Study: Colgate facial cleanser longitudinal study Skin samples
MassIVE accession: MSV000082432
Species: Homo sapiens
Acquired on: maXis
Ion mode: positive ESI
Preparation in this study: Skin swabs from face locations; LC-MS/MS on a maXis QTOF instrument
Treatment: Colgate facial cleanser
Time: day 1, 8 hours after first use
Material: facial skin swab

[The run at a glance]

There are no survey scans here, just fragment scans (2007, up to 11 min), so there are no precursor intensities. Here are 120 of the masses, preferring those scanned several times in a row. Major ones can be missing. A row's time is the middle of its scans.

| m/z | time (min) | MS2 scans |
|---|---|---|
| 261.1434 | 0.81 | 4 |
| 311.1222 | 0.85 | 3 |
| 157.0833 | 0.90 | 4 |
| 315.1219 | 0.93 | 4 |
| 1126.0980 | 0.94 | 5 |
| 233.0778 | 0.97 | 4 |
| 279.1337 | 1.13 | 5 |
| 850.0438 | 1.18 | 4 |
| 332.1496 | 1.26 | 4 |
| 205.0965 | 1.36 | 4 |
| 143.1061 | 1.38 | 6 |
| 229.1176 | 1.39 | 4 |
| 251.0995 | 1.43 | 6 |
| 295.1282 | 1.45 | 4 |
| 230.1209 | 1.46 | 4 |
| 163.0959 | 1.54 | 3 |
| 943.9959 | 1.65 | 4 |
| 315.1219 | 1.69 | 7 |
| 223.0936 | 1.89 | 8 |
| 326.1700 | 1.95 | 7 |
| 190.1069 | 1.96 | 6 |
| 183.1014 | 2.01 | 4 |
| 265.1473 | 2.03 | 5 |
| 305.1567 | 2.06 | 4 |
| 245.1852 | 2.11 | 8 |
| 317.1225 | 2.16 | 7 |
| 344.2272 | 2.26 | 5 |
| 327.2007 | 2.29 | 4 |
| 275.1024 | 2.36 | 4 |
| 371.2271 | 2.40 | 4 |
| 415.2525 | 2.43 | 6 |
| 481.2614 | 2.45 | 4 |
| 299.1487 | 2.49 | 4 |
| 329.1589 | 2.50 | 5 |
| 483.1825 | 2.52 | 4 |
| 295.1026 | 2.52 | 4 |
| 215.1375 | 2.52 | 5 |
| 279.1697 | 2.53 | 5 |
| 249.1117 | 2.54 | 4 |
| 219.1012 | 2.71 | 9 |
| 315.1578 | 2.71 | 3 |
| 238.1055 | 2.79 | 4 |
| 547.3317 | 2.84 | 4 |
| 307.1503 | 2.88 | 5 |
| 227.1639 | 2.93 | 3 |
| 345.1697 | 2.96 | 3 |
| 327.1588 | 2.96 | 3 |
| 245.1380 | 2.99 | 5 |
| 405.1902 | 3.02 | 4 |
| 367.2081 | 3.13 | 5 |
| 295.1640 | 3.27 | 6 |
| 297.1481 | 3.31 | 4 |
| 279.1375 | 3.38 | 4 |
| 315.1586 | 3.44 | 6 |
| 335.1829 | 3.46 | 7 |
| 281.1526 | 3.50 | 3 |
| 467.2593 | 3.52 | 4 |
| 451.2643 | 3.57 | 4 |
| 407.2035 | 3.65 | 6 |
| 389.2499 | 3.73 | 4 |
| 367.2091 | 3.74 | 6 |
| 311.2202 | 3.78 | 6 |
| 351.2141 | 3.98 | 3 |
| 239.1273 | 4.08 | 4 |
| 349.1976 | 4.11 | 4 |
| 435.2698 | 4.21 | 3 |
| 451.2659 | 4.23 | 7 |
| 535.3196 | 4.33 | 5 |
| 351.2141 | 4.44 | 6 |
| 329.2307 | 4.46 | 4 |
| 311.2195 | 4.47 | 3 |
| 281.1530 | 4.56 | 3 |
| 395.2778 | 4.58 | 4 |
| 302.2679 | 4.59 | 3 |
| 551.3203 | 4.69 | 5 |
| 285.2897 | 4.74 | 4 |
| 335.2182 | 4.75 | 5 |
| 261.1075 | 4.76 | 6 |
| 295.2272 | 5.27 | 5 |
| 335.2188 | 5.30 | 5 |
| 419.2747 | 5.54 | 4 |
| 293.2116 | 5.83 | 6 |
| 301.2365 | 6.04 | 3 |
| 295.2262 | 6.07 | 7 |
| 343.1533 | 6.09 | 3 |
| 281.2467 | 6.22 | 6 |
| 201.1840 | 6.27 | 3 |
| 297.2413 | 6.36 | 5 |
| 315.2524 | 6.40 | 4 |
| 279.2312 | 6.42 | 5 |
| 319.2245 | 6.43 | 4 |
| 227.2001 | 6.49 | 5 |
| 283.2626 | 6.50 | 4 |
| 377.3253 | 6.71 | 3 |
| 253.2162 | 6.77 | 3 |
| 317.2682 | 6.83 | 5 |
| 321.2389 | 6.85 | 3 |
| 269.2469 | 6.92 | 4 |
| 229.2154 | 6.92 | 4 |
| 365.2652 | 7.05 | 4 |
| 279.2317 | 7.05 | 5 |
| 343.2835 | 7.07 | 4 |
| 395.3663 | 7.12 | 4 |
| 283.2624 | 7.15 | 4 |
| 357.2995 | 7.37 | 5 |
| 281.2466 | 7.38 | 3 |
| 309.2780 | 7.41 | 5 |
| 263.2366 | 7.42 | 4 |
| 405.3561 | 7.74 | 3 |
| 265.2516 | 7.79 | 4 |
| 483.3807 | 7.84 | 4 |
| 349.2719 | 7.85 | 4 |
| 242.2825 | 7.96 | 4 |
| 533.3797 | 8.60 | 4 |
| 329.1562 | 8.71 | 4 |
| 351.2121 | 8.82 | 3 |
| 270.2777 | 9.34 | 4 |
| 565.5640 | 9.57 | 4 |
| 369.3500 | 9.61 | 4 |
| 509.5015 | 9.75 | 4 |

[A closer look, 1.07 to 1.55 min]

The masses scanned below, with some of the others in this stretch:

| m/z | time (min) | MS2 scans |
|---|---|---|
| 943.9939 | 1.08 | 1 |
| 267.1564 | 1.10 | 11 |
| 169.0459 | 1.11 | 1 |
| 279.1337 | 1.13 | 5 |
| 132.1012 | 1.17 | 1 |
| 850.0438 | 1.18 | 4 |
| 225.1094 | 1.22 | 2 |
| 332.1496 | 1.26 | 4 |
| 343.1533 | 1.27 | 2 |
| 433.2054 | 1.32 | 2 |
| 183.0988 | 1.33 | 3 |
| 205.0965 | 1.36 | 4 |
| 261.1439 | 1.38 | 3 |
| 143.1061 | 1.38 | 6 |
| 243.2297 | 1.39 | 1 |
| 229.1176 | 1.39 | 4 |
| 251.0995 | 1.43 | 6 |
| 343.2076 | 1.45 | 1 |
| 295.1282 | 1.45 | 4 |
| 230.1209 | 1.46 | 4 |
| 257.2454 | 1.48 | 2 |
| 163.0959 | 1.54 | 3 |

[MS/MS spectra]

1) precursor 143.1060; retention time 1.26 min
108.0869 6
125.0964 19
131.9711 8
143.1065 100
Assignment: C8H15O2+; most likely C8H14O2 as [M+H]+. No structure assigned. Confidence 0.86.
Assigned peaks:
  125.0964 C8H13O+ loss of H2O
  143.1065 precursor
Structure candidates for C8H14O2 [M+H]+, most likely first:
  CCCC1CCCC(=O)O1: 0.32
  gamma-Octanolactone, CCCCC1CCC(=O)O1: 0.03
  something else: 0.65

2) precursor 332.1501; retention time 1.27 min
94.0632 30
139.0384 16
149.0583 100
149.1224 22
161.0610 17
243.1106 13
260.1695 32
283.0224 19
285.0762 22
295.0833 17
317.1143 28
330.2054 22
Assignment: Ion formula probably C18H22NO5+. A better scan would help confirm this.

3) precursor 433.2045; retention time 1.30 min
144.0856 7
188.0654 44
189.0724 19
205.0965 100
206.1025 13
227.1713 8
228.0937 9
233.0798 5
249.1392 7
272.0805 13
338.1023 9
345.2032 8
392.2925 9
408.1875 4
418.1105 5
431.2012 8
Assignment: Ion formula probably C21H29N4O6+. A better scan would help confirm this. Confidence 0.54.
Assigned peaks:
  188.0654 C6H10N3O4+
  205.0965 C11H13N2O2+
  249.1392 C17H17N2+ loss of C4H12N2O6

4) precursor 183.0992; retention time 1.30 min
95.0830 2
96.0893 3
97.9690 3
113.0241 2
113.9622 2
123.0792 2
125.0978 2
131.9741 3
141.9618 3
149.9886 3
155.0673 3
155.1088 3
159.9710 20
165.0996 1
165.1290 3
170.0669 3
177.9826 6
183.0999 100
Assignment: Likely inorganic or metal-containing ion. A better scan would help confirm this. Confidence 0.66.

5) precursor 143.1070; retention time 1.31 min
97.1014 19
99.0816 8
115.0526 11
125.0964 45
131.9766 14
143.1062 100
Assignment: C8H15O2+; most likely C8H14O2 as [M+H]+. No structure assigned. A better scan would help confirm this. Confidence 0.81.
Assigned peaks:
  97.1014 C7H13+ loss of CH2O2
  99.0816 C6H11O+ loss of C2H4O
  125.0964 C8H13O+ loss of H2O
  143.1062 precursor
Structure candidates for C8H14O2 [M+H]+, most likely first:
  CCCC1CCCC(=O)O1: 0.19
  gamma-Octanolactone, CCCCC1CCC(=O)O1: 0.09
  Octane-2,3-dione, CCCCCC(=O)C(C)=O: 0.03
  something else: 0.69

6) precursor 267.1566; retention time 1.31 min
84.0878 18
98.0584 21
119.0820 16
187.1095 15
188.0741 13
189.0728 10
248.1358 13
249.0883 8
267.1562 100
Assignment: Ion formula probably C15H23O4+. A better scan would help confirm this.

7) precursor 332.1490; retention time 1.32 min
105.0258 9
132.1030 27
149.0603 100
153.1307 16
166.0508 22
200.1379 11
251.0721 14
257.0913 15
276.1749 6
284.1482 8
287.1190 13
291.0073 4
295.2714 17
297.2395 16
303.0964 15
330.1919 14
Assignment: Ion formula probably C18H22NO5+. Confidence 0.84.
Assigned peaks:
  132.1030 C6H14NO2+
  149.0603 C9H9O2+ loss of C9H13NO3
  166.0508 C8H8NO3+ loss of C10H14O2

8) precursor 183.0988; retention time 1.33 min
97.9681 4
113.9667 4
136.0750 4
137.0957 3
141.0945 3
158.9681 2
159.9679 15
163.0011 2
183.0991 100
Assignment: Likely inorganic or metal-containing ion. Confidence 0.80.

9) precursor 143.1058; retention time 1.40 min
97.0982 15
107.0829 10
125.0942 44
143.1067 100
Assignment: Ion formula probably C8H15O2+. A better scan would help confirm this.

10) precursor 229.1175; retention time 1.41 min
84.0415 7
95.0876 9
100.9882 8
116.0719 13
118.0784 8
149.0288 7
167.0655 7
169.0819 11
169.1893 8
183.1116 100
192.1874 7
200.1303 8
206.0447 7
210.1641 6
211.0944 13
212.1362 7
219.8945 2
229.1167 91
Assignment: Ion formula probably C10H17N2O4+. Confidence 0.63.
Assigned peaks:
  183.1116 C9H15N2O2+ loss of CH2O2
  229.1167 precursor

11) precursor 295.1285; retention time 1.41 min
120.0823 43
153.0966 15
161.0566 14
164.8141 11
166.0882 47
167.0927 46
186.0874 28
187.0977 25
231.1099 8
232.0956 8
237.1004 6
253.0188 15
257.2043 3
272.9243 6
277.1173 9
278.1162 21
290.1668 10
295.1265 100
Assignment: Ion formula C14H19N2O5+; adduct and structure open.

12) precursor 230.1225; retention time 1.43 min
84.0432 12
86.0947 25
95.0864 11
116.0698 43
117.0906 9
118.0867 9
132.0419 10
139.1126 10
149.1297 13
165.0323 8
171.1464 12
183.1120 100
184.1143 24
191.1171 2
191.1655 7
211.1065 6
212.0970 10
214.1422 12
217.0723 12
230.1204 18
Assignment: Ion formula probably C10H17N2O4+. The selected precursor is its M+1 isotope peak. Confidence 0.62.

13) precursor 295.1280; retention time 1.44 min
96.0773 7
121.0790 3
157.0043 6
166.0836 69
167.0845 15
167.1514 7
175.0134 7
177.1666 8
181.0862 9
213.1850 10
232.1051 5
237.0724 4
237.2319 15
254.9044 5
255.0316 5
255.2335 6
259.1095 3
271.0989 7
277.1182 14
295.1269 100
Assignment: C14H19N2O5+; most likely C14H18N2O5 as [M+H]+. No structure assigned. A better scan would help confirm this. Confidence 0.85.
Assigned peaks:
  181.0862 C10H13O3+ loss of C4H6N2O2
  259.1095 C14H15N2O3+ loss of 2 H2O
  277.1182 C14H17N2O4+ loss of H2O
  295.1269 precursor

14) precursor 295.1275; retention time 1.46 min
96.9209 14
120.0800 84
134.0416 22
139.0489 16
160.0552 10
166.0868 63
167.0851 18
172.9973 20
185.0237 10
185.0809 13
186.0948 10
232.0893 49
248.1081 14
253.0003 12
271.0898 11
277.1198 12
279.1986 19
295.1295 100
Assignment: [M+H]+ of C14H18N2O5, probably Glutamylphenylalanine, NC(CCC(=O)NC(Cc1ccccc1)C(=O)O)C(=O)O. Confidence 0.84.
Assigned peaks:
  120.0800 C8H10N+ phenylalanine immonium
  139.0489 C6H7N2O2+ loss of C8H12O3
  166.0868 C9H12NO2+ loss of C5H7NO3
  167.0851 C13H11+
  185.0809 C9H13O4+ loss of C5H6N2O
  277.1198 C14H17N2O4+ loss of H2O
  295.1295 precursor
Structure candidates for C14H18N2O5 [M+H]+, most likely first:
  Glutamylphenylalanine, NC(CCC(=O)NC(Cc1ccccc1)C(=O)O)C(=O)O: 0.84
  something else: 0.16

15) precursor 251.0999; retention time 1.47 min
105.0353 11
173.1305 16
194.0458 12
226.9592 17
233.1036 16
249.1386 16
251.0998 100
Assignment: Ion formula probably C10H16N2NaO4+. A better scan would help confirm this.

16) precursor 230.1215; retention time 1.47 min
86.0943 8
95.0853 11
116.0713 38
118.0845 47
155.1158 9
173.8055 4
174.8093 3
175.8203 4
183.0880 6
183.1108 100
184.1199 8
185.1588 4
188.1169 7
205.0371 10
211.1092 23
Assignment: Ion formula C10H17N2O4+; adduct and structure open. The selected precursor is its M+1 isotope peak.

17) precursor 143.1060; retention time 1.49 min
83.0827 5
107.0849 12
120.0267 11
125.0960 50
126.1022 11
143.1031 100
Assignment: Ranked ion formulas (unconfirmed): C8H15O2+, score 0.88. Top candidate: [M+H]+ of C8H14O2. If C8H15O2+: fragments: 125.0960 C8H13O+, 107.0849 C8H11+. Precursor loses H2O to 125.0960, 2 H2O to 107.0849.

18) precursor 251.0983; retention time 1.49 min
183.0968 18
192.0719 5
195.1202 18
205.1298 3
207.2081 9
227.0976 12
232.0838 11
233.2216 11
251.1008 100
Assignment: Ion formula probably C10H16N2NaO4+. A better scan would help confirm this.

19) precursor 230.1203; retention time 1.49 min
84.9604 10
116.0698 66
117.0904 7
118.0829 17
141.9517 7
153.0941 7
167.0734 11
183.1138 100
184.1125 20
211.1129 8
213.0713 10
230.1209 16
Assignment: C10H17N2O4+; most likely C10H16N2O4 as [M+H]+. No structure assigned. Confidence 0.86. Likely class: Carboxylic acids and derivatives. The selected precursor is its M+1 isotope peak.

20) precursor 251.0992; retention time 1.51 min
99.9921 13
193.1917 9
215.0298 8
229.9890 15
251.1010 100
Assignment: Ion formula probably C10H16N2NaO4+. A better scan would help confirm this.

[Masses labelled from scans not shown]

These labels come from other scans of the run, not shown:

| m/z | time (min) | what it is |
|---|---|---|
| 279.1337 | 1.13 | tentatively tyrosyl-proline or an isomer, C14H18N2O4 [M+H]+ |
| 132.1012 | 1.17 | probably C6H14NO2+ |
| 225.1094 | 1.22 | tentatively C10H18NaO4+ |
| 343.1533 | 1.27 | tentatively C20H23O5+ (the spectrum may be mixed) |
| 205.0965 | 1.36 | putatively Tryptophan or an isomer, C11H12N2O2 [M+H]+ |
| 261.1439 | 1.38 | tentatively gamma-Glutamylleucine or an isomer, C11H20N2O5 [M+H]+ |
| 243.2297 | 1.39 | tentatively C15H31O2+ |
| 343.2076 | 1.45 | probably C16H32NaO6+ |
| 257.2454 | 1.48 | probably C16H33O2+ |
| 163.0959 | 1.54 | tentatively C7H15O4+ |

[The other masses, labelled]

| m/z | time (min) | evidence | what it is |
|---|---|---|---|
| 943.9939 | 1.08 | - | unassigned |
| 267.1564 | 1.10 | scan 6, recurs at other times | tentatively C15H23O4+ (perhaps background, or a peak's tail) |
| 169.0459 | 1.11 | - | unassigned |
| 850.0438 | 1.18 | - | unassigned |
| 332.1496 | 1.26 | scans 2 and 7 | tentatively C18H22NO5+ |
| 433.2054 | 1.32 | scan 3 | tentatively C21H29N4O6+ |
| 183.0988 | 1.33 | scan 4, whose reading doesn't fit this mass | unassigned |
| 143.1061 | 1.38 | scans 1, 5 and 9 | probably C8H14O2 [M+H]+ |
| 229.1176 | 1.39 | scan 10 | tentatively C10H17N2O4+ |
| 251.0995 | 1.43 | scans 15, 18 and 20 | tentatively C10H16N2NaO4+ |
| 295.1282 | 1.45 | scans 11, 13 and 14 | likely Glutamylphenylalanine, C14H18N2O5 [M+H]+ |
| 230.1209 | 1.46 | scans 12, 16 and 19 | perhaps an isotope peak of C10H17N2O4+ |